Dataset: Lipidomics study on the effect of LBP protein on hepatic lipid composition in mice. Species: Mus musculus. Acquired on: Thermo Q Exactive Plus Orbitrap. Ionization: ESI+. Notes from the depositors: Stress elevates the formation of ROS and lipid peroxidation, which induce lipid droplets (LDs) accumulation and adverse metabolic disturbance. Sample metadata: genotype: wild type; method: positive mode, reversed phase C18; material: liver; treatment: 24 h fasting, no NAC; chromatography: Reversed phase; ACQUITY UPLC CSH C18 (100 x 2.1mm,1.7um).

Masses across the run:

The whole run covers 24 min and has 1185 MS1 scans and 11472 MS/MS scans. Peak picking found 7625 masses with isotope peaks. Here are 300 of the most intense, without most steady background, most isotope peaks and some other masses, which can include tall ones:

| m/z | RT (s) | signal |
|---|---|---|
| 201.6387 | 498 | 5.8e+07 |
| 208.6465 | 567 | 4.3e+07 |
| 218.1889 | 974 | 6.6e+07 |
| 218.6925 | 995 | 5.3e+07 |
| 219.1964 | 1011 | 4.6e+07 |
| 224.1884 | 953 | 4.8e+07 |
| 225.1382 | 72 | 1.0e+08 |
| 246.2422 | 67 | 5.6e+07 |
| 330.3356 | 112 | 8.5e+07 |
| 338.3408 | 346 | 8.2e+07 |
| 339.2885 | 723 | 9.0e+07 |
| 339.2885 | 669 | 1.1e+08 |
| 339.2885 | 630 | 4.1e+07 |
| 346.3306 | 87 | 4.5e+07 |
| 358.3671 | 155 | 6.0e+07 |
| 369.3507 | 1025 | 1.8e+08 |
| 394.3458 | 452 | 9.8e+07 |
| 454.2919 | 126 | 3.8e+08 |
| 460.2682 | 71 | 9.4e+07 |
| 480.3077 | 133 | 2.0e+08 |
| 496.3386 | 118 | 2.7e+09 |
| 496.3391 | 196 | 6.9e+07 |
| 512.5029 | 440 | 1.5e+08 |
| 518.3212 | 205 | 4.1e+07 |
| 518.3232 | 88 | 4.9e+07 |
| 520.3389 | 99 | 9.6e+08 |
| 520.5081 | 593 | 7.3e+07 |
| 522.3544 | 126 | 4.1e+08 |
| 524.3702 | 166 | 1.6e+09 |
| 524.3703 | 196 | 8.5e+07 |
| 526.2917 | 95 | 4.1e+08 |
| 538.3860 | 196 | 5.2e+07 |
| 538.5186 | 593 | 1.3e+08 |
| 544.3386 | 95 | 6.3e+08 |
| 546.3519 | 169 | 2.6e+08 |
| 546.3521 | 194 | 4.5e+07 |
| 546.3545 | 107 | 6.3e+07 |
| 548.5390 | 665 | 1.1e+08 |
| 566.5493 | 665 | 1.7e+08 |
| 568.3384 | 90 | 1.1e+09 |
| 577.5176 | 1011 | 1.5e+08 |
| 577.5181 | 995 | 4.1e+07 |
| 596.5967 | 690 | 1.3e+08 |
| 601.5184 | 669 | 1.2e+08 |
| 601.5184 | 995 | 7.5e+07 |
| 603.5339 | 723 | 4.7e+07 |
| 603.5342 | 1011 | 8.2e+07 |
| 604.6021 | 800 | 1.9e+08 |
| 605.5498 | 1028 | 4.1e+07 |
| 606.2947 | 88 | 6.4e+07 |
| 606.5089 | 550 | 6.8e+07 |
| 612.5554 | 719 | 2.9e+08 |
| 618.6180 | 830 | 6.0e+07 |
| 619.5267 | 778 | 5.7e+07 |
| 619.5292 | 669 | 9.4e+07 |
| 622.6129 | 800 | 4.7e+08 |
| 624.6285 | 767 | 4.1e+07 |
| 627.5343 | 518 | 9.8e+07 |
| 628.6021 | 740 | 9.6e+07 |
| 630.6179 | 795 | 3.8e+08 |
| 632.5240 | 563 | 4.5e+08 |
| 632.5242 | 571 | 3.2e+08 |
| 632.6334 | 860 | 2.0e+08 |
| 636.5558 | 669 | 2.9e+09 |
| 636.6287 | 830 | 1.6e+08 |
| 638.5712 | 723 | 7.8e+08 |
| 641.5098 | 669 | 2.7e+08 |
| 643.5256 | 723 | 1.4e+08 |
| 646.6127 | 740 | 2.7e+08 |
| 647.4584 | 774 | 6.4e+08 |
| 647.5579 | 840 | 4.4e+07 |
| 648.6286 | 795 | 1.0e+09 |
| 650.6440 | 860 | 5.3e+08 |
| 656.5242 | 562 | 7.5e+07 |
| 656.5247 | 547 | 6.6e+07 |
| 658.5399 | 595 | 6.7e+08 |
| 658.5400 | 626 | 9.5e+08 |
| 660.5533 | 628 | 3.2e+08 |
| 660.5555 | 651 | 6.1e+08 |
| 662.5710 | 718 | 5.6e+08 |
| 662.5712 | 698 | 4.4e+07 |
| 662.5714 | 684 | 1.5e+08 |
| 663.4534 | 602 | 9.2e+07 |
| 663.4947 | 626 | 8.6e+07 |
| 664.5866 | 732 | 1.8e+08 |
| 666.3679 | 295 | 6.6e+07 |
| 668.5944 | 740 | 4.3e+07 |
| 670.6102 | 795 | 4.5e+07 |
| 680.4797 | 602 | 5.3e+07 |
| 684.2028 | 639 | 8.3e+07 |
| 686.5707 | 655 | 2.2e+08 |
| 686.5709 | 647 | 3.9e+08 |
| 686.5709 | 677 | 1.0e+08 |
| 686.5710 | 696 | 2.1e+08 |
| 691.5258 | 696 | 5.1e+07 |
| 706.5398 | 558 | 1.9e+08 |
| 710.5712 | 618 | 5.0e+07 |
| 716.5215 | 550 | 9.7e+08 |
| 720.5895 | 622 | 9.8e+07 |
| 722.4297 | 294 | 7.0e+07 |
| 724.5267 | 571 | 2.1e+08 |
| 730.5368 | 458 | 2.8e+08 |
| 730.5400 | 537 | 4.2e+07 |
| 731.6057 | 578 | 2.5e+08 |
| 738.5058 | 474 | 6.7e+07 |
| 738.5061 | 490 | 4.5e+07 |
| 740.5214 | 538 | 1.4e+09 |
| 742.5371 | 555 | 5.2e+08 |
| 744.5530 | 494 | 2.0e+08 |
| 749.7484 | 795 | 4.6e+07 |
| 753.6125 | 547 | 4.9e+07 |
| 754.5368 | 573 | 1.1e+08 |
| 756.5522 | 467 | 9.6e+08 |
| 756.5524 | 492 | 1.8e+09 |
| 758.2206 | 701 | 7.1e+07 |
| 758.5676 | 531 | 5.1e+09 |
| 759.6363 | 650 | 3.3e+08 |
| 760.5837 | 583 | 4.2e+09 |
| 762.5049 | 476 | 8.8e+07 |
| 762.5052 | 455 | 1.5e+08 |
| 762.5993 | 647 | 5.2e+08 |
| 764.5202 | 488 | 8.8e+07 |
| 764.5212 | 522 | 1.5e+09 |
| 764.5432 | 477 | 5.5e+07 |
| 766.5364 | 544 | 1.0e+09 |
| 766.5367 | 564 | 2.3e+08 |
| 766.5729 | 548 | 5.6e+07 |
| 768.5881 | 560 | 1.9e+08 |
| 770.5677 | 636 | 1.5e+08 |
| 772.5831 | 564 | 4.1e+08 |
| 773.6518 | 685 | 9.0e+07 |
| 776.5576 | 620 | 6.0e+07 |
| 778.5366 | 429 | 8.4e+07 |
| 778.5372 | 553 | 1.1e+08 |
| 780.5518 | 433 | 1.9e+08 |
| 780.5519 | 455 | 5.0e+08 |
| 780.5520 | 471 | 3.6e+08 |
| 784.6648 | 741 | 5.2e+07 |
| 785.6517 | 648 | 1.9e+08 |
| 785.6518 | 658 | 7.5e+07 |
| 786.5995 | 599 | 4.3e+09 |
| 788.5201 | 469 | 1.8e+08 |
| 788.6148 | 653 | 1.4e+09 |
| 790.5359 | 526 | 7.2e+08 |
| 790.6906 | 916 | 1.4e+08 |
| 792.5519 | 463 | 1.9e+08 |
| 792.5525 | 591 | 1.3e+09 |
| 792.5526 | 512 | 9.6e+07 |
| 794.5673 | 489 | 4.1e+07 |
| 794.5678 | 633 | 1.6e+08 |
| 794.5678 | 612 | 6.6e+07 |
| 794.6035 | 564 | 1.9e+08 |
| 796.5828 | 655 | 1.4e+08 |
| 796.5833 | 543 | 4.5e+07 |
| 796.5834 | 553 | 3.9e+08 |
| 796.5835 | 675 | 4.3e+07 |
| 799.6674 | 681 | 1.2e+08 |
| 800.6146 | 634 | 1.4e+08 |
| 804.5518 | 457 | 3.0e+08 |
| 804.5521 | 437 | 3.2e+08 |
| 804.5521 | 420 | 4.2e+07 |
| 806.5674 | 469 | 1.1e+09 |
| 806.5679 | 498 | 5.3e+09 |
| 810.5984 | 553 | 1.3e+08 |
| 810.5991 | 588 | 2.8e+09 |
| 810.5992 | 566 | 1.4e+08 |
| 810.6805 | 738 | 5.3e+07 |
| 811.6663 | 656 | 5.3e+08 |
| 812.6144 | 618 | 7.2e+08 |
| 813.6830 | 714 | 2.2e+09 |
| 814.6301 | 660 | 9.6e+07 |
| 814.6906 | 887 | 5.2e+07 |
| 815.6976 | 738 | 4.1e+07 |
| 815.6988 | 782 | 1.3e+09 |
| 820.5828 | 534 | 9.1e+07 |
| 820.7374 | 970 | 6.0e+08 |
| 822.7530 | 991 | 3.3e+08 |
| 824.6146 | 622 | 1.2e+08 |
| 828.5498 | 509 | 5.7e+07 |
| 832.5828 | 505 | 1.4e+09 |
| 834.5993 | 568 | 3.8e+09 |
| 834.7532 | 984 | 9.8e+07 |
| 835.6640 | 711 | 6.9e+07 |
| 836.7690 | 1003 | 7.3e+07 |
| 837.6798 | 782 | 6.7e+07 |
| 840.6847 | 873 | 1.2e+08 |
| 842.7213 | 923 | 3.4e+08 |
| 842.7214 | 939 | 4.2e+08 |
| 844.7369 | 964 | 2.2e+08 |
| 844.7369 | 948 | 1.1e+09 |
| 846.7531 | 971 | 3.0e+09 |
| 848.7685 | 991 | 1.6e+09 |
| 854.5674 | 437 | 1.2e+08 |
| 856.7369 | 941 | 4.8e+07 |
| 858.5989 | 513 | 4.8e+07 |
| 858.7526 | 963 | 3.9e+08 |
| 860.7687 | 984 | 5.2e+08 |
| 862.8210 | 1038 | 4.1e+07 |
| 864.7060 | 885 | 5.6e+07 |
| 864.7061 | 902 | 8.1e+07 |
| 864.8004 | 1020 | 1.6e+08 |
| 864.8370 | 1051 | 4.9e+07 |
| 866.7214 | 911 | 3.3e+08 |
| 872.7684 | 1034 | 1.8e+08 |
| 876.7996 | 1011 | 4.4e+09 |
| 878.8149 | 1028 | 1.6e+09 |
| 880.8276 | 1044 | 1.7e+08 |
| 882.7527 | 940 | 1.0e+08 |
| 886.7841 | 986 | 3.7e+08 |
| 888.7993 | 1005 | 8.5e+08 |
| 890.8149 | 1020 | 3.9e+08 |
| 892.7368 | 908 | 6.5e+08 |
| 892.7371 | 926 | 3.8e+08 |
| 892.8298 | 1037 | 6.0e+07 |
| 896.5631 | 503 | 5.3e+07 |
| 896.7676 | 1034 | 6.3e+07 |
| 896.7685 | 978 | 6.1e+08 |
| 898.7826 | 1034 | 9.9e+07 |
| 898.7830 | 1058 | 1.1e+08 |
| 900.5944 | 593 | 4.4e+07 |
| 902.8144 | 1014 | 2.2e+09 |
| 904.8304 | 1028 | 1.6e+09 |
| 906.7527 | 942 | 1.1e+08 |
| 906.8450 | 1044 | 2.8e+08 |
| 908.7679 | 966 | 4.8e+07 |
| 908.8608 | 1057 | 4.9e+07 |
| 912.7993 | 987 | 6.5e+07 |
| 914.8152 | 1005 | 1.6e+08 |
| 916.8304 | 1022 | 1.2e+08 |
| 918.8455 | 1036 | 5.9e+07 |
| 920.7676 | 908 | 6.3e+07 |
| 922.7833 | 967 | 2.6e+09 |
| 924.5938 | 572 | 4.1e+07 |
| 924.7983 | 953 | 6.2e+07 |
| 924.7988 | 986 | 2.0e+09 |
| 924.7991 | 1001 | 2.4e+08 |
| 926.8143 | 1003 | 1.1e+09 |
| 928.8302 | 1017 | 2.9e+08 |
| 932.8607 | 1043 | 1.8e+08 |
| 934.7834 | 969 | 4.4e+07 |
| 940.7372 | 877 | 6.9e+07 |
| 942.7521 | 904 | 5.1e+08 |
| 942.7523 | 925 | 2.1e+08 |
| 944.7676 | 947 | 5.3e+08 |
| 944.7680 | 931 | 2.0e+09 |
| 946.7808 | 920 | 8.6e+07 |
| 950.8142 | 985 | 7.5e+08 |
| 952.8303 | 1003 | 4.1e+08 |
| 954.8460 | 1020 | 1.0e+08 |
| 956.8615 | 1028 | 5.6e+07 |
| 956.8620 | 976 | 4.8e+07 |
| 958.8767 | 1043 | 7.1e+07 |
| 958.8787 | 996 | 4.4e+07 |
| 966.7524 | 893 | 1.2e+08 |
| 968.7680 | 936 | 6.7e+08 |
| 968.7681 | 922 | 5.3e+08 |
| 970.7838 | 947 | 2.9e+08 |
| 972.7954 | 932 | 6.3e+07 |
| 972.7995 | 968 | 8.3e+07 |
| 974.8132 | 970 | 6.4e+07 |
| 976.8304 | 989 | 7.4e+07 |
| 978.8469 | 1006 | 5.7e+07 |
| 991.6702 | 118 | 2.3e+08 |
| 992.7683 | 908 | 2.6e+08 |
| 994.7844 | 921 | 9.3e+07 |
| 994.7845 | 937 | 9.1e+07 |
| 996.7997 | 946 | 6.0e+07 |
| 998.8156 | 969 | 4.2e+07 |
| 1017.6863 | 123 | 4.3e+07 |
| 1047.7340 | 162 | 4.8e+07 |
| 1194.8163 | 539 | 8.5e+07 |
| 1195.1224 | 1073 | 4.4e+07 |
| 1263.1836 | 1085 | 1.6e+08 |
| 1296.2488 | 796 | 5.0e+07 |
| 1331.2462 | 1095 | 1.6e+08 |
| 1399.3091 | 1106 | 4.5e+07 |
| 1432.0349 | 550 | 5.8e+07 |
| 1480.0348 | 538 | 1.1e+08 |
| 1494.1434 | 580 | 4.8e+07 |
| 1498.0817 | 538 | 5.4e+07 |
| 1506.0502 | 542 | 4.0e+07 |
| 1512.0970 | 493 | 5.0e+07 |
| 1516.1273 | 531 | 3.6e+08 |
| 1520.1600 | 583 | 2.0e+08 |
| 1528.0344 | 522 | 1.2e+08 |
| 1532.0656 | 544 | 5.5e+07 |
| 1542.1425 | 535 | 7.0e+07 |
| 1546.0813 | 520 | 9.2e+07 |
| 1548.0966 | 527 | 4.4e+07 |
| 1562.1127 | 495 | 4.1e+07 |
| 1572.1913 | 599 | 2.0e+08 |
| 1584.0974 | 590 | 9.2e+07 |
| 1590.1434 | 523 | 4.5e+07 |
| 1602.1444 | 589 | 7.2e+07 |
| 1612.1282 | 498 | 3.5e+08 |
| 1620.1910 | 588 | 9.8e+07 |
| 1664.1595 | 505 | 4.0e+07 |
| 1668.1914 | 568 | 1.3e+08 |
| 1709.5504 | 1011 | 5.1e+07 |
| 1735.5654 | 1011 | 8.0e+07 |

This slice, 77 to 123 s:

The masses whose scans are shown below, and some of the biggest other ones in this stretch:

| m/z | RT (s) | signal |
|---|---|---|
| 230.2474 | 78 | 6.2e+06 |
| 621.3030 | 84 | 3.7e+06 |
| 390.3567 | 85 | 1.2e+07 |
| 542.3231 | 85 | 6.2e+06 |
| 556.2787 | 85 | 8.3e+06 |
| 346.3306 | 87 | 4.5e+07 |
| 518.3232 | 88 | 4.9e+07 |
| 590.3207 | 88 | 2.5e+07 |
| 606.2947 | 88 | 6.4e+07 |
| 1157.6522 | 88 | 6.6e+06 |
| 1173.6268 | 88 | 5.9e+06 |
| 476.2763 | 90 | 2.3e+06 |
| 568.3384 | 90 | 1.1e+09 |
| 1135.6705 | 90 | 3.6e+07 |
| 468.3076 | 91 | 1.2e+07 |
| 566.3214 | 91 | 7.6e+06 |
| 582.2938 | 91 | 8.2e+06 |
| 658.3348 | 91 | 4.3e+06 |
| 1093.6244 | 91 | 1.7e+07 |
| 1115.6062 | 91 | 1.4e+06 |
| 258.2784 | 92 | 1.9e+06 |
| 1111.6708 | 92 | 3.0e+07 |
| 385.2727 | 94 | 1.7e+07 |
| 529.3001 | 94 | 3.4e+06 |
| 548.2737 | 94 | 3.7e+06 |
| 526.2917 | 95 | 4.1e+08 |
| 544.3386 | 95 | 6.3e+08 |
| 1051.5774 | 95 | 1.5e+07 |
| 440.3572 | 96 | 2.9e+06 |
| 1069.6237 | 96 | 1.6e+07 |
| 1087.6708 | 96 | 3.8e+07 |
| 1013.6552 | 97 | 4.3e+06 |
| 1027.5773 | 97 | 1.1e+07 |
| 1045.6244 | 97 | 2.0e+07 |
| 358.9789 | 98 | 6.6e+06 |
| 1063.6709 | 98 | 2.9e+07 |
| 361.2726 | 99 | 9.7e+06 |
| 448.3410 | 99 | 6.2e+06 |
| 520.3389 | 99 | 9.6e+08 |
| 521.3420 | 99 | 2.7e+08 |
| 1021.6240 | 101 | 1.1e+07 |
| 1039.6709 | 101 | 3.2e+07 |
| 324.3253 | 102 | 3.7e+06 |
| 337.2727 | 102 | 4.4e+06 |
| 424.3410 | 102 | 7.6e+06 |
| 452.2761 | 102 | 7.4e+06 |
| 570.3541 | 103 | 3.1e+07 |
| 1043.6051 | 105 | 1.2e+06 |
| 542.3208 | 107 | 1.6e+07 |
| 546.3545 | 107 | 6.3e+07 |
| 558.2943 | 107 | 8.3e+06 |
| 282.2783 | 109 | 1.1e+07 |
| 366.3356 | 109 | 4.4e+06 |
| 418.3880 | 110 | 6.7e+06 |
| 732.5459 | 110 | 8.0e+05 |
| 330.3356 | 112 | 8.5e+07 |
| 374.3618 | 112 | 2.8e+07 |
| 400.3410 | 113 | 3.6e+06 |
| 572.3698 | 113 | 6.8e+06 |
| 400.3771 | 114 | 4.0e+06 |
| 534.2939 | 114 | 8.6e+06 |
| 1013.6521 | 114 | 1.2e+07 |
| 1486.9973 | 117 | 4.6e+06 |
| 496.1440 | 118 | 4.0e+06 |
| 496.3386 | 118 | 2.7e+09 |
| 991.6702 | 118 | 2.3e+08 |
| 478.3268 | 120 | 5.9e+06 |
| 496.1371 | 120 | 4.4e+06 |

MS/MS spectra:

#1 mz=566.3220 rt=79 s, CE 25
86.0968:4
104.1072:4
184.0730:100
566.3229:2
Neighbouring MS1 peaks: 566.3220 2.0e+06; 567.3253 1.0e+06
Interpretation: A weak lead: PC 22:5, C30H50NO8P, [M+H-H2O]+. Estimated probability 0.50.
Peak assignments:
  86.0968 C5H12N+
  184.0730 C5H15NO4P+
  566.3229 C30H49NO7P+ precursor

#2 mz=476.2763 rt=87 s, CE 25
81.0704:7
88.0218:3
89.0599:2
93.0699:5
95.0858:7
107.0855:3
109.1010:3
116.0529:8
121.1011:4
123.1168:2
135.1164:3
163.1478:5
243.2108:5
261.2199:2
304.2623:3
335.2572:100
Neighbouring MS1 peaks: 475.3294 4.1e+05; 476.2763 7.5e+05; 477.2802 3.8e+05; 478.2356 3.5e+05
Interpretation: Fragments are those of a lysophosphatidylethanolamine. Mass fits LPE 18:3, C23H42NO7P, as [M+H]+. The chain is known only by its carbons and double bonds.
Peak assignments:
  81.0704 C6H9+
  93.0699 C7H9+
  95.0858 C7H11+
  121.1011 C9H13+
  163.1478 C12H19+
  243.2108 C18H27+
  335.2572 C21H35O3+

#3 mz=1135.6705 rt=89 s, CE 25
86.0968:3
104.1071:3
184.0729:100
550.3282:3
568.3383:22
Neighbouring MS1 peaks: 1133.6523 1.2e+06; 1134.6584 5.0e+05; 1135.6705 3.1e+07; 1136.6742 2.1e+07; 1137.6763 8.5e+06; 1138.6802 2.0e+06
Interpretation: Ion formula probably C60H101N2O14P2+. Estimated probability 0.62.
Peak assignments:
  184.0729 C5H15NO4P+

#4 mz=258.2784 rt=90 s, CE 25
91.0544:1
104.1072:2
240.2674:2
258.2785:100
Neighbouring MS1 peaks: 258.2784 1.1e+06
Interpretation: The ion is C16H36NO+.

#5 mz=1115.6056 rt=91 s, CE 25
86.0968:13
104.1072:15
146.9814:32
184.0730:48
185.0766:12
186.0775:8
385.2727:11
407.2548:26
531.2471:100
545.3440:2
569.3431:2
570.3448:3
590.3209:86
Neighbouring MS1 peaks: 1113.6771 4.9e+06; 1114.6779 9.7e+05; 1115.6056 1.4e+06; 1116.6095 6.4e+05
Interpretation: Low-mass fragments fit 104.1072 C5H14NO+, 86.0968 C5H12N+. Often a marker: 104.1072 (choline); isomers are possible. Formula: undetermined. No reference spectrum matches.

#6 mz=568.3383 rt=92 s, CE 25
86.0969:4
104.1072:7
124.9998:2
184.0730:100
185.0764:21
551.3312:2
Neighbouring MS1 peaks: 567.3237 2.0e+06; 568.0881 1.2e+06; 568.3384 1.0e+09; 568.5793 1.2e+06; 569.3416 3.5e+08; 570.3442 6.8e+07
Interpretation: [M+H]+ of LPC 22:6, C30H50NO7P (rule-based lipid annotation). The chain is known only by its carbons and double bonds.
Peak assignments:
  86.0969 C5H12N+
  104.1072 C5H14NO+
  184.0730 C5H15NO4P+

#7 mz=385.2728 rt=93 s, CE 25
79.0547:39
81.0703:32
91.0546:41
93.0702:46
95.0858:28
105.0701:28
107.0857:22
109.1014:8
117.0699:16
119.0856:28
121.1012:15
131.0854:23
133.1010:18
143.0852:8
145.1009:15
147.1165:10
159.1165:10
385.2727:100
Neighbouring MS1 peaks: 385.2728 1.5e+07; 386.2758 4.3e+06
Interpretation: The ion is C25H37O3+. Estimated probability 1.00.
Peak assignments:
  79.0547 C6H7+
  81.0703 C6H9+
  91.0546 C7H7+
  93.0702 C7H9+
  95.0858 C7H11+
  105.0701 C8H9+
  107.0857 C8H11+
  109.1014 C8H13+
  117.0699 C9H9+
  119.0856 C9H11+
  121.1012 C9H13+
  131.0854 C10H11+
  133.1010 C10H13+
  143.0852 C11H11+
  145.1009 C11H13+
  147.1165 C11H15+
  159.1165 C12H15+
  385.2727 C25H37O3+ precursor

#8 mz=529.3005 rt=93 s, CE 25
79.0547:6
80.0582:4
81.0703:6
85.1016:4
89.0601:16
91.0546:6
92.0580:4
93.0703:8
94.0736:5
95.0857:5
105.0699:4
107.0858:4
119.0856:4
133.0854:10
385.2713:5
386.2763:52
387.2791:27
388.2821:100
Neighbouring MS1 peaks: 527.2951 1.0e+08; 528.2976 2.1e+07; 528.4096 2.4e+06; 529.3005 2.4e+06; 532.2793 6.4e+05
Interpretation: Ion formula probably C28H41N4O6+. The call may need more than this one scan.

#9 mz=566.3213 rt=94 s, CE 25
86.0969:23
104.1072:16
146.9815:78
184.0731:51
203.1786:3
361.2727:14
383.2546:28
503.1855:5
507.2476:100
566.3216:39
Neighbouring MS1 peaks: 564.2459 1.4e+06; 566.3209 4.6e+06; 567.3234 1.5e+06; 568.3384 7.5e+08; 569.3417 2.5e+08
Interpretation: Ion C28H50NNaO7P+, likely [M+Na]+ of C28H50NO7P; structure open. Estimated probability 0.94. Class: Glycerophospholipids.
Peak assignments:
  86.0969 C5H12N+
  104.1072 C5H14NO+
  146.9815 C2H5NaO4P+
  361.2727 C21H38NaO3+
  507.2476 C25H41NaO7P+ (loss of C3H9N)
  566.3216 C28H50NNaO7P+ precursor

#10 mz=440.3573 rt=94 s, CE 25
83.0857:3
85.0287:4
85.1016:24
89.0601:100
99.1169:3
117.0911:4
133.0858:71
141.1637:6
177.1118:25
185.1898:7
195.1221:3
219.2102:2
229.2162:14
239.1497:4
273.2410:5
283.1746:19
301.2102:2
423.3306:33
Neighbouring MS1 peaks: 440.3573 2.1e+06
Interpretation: Ion C22H50NO7+, likely [M+NH4]+ of C22H46O7; structure open. Estimated probability 0.99.
Candidates for C22H46O7 [M+NH4]+, with the chance of each:
  CCCCCCCCCCOCCOCCOCCOCCOCCOCCO: 45%
  CC(C)CCCCCCCOCCOCCOCCOCCOCCOCCO: 6%
  something else: 49%
Peak assignments:
  85.1016 C6H13+
  89.0601 C4H9O2+
  117.0911 C6H13O2+
  133.0858 C6H13O3+
  141.1637 C10H21+
  177.1118 C8H17O4+
  185.1898 C12H25O+
  229.2162 C14H29O2+
  239.1497 C10H23O6+
  283.1746 C12H27O7+
  423.3306 C22H47O7+ (loss of NH3)

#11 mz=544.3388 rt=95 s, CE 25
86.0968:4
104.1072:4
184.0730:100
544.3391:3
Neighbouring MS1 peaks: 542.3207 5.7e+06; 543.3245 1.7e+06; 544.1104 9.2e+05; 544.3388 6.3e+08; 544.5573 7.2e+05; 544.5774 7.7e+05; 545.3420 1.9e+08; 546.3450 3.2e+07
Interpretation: Appears at about the same time as scan 9, and the two masses fit one molecule, C28H50NO7P, as [M+Na]+ there and [M+H]+ here. Level 3: LPC 20:4 | C28H50NO7P | [M+H]+. Double-bond position and branching are not determined.
Peak assignments:
  104.1072 C5H14NO+
  184.0730 C5H15NO4P+
  544.3391 C28H51NO7P+ precursor

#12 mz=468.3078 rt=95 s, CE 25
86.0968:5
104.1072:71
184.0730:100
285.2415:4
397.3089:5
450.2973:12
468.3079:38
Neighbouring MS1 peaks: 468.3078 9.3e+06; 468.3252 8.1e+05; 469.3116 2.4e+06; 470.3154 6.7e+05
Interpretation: LPC 14:0, C22H46NO7P, [M+H]+; lysophosphatidylcholine by its class-specific fragments.
Peak assignments:
  86.0968 C5H12N+
  104.1072 C5H14NO+
  184.0730 C5H15NO4P+
  397.3089 C20H46O5P+ (loss of C2HNO2)
  450.2973 C22H45NO6P+ (loss of H2O)
  468.3079 C22H47NO7P+ precursor

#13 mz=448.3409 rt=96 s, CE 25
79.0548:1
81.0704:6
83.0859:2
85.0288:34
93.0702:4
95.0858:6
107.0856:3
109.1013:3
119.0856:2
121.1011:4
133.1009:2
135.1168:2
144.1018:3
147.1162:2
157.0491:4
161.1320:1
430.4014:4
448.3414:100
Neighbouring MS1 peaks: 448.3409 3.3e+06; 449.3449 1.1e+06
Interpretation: Fragments are those of a acylcarnitine. Mass fits CAR 20:4, C27H45NO4, as [M+H]+. Double-bond position and branching are not determined.
Peak assignments:
  79.0548 C6H7+
  81.0704 C6H9+
  83.0859 C6H11+
  85.0288 C4H5O2+
  93.0702 C7H9+
  95.0858 C7H11+
  107.0856 C8H11+
  109.1013 C8H13+
  119.0856 C9H11+
  121.1011 C9H13+
  133.1009 C10H13+
  135.1168 C10H15+
  144.1018 C7H14NO2+
  147.1162 C11H15+
  157.0491 C7H9O4+
  448.3414 C27H46NO4+ precursor

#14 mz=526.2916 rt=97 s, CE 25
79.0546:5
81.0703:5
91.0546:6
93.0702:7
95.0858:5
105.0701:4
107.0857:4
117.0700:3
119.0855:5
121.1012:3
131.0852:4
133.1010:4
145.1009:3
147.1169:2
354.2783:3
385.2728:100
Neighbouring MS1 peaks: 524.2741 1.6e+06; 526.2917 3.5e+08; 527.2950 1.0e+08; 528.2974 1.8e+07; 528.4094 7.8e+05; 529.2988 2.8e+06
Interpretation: Level 3: LPE 22:6 | C27H44NO7P | [M+H]+. Double-bond position and branching are not determined.
Peak assignments:
  79.0546 C6H7+
  81.0703 C6H9+
  91.0546 C7H7+
  93.0702 C7H9+
  95.0858 C7H11+
  119.0855 C9H11+
  131.0852 C10H11+

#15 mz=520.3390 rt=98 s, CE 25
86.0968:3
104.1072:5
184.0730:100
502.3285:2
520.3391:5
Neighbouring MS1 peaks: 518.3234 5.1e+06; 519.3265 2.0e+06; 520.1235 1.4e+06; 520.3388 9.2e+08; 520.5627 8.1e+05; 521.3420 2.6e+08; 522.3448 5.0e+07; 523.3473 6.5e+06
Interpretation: lysophosphatidylcholine; LPC 18:2; C26H50NO7P; [M+H]+. The chain is known only by its carbons and double bonds.
Peak assignments:
  104.1072 C5H14NO+
  184.0730 C5H15NO4P+
  520.3391 C26H51NO7P+ precursor

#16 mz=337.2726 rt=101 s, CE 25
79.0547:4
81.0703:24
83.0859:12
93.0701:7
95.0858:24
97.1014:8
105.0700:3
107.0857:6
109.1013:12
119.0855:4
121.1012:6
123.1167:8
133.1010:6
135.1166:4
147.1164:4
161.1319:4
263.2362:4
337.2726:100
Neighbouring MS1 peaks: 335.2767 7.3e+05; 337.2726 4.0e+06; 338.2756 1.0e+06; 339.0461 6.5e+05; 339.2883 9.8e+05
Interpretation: The ion is C21H37O3+. Estimated probability 1.00.
Peak assignments:
  79.0547 C6H7+
  81.0703 C6H9+
  83.0859 C6H11+
  93.0701 C7H9+
  95.0858 C7H11+
  97.1014 C7H13+
  105.0700 C8H9+
  107.0857 C8H11+
  109.1013 C8H13+
  119.0855 C9H11+
  121.1012 C9H13+
  123.1167 C9H15+
  133.1010 C10H13+
  135.1166 C10H15+
  147.1164 C11H15+
  161.1319 C12H17+
  337.2726 C21H37O3+ precursor

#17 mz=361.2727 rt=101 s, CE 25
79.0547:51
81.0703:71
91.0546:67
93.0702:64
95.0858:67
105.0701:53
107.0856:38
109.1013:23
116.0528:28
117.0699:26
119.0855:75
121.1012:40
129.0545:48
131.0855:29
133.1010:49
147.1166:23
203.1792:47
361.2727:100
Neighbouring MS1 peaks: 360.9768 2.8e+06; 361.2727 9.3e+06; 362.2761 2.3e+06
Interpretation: The ion is C23H37O3+. Estimated probability 1.00.
Peak assignments:
  79.0547 C6H7+
  81.0703 C6H9+
  91.0546 C7H7+
  93.0702 C7H9+
  95.0858 C7H11+
  105.0701 C8H9+
  107.0856 C8H11+
  109.1013 C8H13+
  117.0699 C9H9+
  119.0855 C9H11+
  121.1012 C9H13+
  129.0545 C6H9O3+
  131.0855 C10H11+
  133.1010 C10H13+
  147.1166 C11H15+
  203.1792 C15H23+
  361.2727 C23H37O3+ precursor

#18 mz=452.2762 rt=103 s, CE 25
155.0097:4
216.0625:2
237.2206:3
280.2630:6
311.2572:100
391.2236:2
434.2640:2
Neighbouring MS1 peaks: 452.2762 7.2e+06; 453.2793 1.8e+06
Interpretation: lysophosphatidylethanolamine; LPE 16:1; C21H42NO7P; [M+H]+.
Peak assignments:
  280.2630 C18H34NO+

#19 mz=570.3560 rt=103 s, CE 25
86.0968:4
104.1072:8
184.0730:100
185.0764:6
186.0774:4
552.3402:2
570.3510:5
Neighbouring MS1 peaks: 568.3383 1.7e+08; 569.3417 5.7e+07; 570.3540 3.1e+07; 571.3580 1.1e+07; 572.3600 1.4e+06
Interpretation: [M+H]+ of LPC 22:5, C30H52NO7P (rule-based lipid annotation).
Peak assignments:
  86.0968 C5H12N+
  104.1072 C5H14NO+
  184.0730 C5H15NO4P+
  186.0774 C8H12NO4+
  570.3510 C30H53NO7P+ precursor

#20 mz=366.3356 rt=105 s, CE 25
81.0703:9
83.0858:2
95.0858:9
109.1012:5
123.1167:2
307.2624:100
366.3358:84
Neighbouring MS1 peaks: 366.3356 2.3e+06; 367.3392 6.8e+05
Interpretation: The ion is C23H44NO2+. Estimated probability 1.00.
Peak assignments:
  81.0703 C6H9+
  95.0858 C7H11+
  109.1012 C8H13+
  307.2624 C20H35O2+ (loss of C3H9N)
  366.3358 C23H44NO2+ precursor

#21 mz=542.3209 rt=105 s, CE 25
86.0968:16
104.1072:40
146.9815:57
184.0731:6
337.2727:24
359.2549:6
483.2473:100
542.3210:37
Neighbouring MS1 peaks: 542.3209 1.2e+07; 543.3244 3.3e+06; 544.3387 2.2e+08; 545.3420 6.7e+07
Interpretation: The ion is C26H50NNaO7P+. Estimated probability 0.98. Class: Glycerophospholipids.
Peak assignments:
  86.0968 C5H12N+
  104.1072 C5H14NO+
  146.9815 C2H5NaO4P+
  337.2727 C19H38NaO3+
  359.2549 C21H36NaO3+
  483.2473 C23H41NaO7P+ (loss of C3H9N)
  542.3210 C26H50NNaO7P+ precursor

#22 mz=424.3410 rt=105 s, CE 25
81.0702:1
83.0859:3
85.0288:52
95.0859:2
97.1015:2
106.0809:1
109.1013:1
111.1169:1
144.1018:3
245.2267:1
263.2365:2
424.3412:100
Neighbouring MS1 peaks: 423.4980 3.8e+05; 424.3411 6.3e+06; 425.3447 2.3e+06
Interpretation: The ion is C25H46NO4+. Estimated probability 1.00.
Peak assignments:
  83.0859 C6H11+
  85.0288 C4H5O2+
  97.1015 C7H13+
  144.1018 C7H14NO2+
  424.3412 C25H46NO4+ precursor

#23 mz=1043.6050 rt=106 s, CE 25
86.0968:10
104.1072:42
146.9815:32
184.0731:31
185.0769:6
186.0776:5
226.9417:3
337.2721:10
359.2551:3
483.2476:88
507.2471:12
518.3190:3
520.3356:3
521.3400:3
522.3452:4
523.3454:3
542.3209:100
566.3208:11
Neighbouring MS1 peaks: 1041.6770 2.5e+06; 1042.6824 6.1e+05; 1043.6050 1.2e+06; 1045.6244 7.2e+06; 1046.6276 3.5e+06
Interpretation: Low-mass fragments fit 104.1072 C5H14NO+, 86.0968 C5H12N+. Often a marker: 104.1072 (choline); isomers are possible. Formula: undetermined. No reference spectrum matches.

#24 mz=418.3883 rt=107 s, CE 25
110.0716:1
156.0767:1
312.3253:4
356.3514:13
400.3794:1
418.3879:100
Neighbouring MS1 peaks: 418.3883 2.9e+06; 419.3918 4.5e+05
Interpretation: The ion is C24H52NO4+. Estimated probability 0.95.
Peak assignments:
  312.3253 C20H42NO+
  356.3514 C22H46NO2+ (loss of C2H6O2)
  400.3794 C24H50NO3+ (loss of H2O)
  418.3879 C24H52NO4+ precursor

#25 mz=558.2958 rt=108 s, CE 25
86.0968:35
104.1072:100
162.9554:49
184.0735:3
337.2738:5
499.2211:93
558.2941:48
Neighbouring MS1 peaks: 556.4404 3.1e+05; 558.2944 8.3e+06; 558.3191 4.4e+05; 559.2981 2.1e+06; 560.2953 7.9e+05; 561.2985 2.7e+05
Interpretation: Likely the lipid LPC 18:2 (C26H50NO7P, [M+K]+). This scan alone may not settle the call. Estimated probability 0.75.
Peak assignments:
  86.0968 C5H12N+
  104.1072 C5H14NO+
  162.9554 C2H5KO4P+
  337.2738 C21H37O3+
  499.2211 C23H41KO7P+ (loss of C3H9N)
  558.2941 C26H50KNO7P+ precursor

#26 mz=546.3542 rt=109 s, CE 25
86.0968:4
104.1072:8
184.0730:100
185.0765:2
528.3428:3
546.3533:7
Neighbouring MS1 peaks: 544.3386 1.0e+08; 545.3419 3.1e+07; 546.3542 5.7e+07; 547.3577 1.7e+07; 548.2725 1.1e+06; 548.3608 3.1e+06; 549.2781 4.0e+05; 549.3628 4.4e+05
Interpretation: Fragments are those of a lysophosphatidylcholine. Mass fits LPC 20:3, C28H52NO7P, as [M+H]+.
Peak assignments:
  104.1072 C5H14NO+
  184.0730 C5H15NO4P+
  546.3533 C28H53NO7P+ precursor

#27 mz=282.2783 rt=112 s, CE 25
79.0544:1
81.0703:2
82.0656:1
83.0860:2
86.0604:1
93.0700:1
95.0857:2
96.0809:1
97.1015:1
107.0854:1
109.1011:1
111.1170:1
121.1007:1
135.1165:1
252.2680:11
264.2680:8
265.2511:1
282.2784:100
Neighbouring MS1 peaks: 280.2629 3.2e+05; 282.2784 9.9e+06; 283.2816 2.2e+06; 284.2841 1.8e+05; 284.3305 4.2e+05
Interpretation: The ion is C18H36NO+. May be an in-source fragment. Estimated probability 1.00.
Peak assignments:
  79.0544 C6H7+
  81.0703 C6H9+
  82.0656 C5H8N+
  83.0860 C6H11+
  86.0604 C4H8NO+
  93.0700 C7H9+
  95.0857 C7H11+
  96.0809 C6H10N+
  97.1015 C7H13+
  107.0854 C8H11+
  109.1011 C8H13+
  111.1170 C8H15+
  121.1007 C9H13+
  135.1165 C10H15+
  252.2680 C17H34N+ (loss of CH2O)
  264.2680 C18H34N+ (loss of H2O)
  282.2784 C18H36NO+ precursor

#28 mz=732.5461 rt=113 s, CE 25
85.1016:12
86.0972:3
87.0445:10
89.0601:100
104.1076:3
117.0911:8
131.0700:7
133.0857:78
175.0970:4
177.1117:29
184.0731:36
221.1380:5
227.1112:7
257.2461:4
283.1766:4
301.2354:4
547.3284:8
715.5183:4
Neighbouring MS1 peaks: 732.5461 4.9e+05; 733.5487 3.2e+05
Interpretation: Low-mass fragments fit 89.0601 C4H9O2+, 87.0445 C4H7O2+, 85.1016 C6H13+. Often a marker: 89.0601 (polyethylene glycol unit); isomers are possible. Formula: undetermined. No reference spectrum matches.

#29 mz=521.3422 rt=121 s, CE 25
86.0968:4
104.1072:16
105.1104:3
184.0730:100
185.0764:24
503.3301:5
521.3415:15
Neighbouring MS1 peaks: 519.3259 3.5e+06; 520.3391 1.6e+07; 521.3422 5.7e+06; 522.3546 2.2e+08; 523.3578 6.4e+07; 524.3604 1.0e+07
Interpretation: Likely the lipid LPC 18:2 (C26H50NO7P, [M+H]+). What was isolated is the M+1 isotope of that ion. Estimated probability 0.82.

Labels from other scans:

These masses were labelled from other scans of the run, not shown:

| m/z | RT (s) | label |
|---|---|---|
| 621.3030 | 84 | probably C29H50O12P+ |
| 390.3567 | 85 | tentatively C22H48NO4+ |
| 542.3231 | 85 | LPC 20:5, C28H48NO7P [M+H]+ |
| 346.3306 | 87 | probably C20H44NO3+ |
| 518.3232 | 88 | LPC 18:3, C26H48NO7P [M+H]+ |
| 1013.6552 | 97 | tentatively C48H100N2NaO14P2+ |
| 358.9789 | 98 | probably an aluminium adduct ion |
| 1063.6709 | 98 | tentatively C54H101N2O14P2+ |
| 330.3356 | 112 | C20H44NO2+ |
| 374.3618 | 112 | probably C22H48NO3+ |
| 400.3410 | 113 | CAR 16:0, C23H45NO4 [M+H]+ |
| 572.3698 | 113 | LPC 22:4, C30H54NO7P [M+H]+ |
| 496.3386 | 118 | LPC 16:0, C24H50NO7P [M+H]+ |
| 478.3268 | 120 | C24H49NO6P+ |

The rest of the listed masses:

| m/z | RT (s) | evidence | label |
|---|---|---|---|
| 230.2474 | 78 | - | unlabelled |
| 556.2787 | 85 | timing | probably [M+K]+ of the molecule that gives 518.3232 (LPC 18:3) |
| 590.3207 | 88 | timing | probably [M+Na]+ of the molecule that gives 568.3384 (LPC 22:6) |
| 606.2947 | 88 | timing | probably [M+K]+ of the molecule that gives 568.3384 (LPC 22:6) |
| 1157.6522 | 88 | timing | probably [2M+Na]+ of the molecule that gives 568.3384 (LPC 22:6) |
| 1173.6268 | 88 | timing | probably [2M+K]+ of the molecule that gives 568.3384 (LPC 22:6) |
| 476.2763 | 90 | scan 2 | LPE 18:3, C23H42NO7P [M+H]+ |
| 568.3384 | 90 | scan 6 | LPC 22:6, C30H50NO7P [M+H]+ |
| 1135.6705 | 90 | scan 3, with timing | probably [2M+H]+ of the molecule that gives 568.3384 (LPC 22:6) |
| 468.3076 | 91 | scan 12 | LPC 14:0, C22H46NO7P [M+H]+ |
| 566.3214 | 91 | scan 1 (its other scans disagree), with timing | tentatively PC 22:5, C30H50NO8P [M+H-H2O]+, though it may just be [M+Na]+ of the molecule that gives 544.3386 (LPC 20:4) |
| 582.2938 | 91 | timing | probably [M+K]+ of the molecule that gives 544.3386 (LPC 20:4) |
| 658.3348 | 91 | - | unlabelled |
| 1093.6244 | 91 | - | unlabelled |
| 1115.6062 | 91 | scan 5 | unlabelled |
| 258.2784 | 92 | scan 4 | probably C16H36NO+ |
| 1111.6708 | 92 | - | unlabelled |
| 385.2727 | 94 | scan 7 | C25H37O3+ |
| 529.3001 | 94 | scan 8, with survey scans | probably an isotope peak of 526.2917, and not the ion that its scan alone suggests |
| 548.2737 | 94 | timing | probably [M+Na]+ of the molecule that gives 526.2917 (LPE 22:6) |
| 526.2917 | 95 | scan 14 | LPE 22:6, C27H44NO7P [M+H]+ |
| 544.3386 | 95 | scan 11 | LPC 20:4, C28H50NO7P [M+H]+ |
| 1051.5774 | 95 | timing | probably [2M+H]+ of the molecule that gives 526.2917 (LPE 22:6) |
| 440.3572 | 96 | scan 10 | probably C22H46O7 [M+NH4]+ |
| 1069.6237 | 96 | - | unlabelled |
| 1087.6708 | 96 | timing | probably [2M+H]+ of the molecule that gives 544.3386 (LPC 20:4) |
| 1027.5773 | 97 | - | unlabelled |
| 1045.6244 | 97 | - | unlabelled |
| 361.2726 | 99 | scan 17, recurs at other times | C23H37O3+ (perhaps background, or a peak's tail) |
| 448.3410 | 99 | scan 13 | CAR 20:4, C27H45NO4 [M+H]+ |
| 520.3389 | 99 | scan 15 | LPC 18:2, C26H50NO7P [M+H]+ |
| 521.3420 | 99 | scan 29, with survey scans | probably an isotope peak of 520.3389 |
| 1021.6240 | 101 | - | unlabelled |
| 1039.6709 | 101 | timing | probably [2M+H]+ of the molecule that gives 520.3389 (LPC 18:2) |
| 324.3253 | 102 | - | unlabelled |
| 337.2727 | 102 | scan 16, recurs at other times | C21H37O3+ (perhaps background, or a peak's tail) |
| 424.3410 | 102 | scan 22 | C25H46NO4+ |
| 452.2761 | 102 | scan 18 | LPE 16:1, C21H42NO7P [M+H]+ |
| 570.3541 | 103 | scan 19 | LPC 22:5, C30H52NO7P [M+H]+ |
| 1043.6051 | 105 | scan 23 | unlabelled |
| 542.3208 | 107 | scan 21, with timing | probably [M+Na]+ of the molecule that gives 558.2943 (likely LPC 18:2) |
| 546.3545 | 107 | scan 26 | LPC 20:3, C28H52NO7P [M+H]+ |
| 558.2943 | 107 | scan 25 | likely LPC 18:2, C26H50NO7P [M+K]+ |
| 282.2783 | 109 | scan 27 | C18H36NO+ |
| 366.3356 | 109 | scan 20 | C23H44NO2+ |
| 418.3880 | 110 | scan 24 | C24H52NO4+ |
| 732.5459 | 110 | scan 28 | unlabelled |
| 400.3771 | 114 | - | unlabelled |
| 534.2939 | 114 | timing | probably [M+K]+ of the molecule that gives 496.3386 (LPC 16:0) |
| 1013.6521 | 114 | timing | probably [2M+Na]+ of the molecule that gives 496.3386 (LPC 16:0) |
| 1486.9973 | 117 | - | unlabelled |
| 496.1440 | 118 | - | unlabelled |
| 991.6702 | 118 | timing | probably [2M+H]+ of the molecule that gives 496.3386 (LPC 16:0) |
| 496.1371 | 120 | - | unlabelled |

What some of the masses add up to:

- At 88 s, 2 masses probably come from one molecule, LPC 18:3 (C26H48NO7P): 518.3232 [M+H]+ and 556.2787 [M+K]+.
- At 90 s, 6 masses probably come from one molecule, LPC 22:6 (C30H50NO7P): 568.3384 [M+H]+, 590.3207 [M+Na]+, 606.2947 [M+K]+, 1135.6705 [2M+H]+, 1157.6522 [2M+Na]+ and 1173.6268 [2M+K]+.
- At 95 s, 3 masses probably come from one molecule, LPC 20:4 (C28H50NO7P): 544.3386 [M+H]+, 582.2938 [M+K]+ and 1087.6708 [2M+H]+.
- At 95 s, 3 masses probably come from one molecule, LPE 22:6 (C27H44NO7P): 526.2917 [M+H]+, 548.2737 [M+Na]+ and 1051.5774 [2M+H]+.
- At 99 s, 2 masses probably come from one molecule, LPC 18:2 (C26H50NO7P): 520.3389 [M+H]+ and 1039.6709 [2M+H]+.
- At 107 s, 2 masses probably come from one molecule, likely LPC 18:2 (C26H50NO7P): 558.2943 [M+K]+ and 542.3208 [M+Na]+.
- At 118 s, 4 masses probably come from one molecule, LPC 16:0 (C24H50NO7P): 496.3386 [M+H]+, 534.2939 [M+K]+, 991.6702 [2M+H]+ and 1013.6521 [2M+Na]+.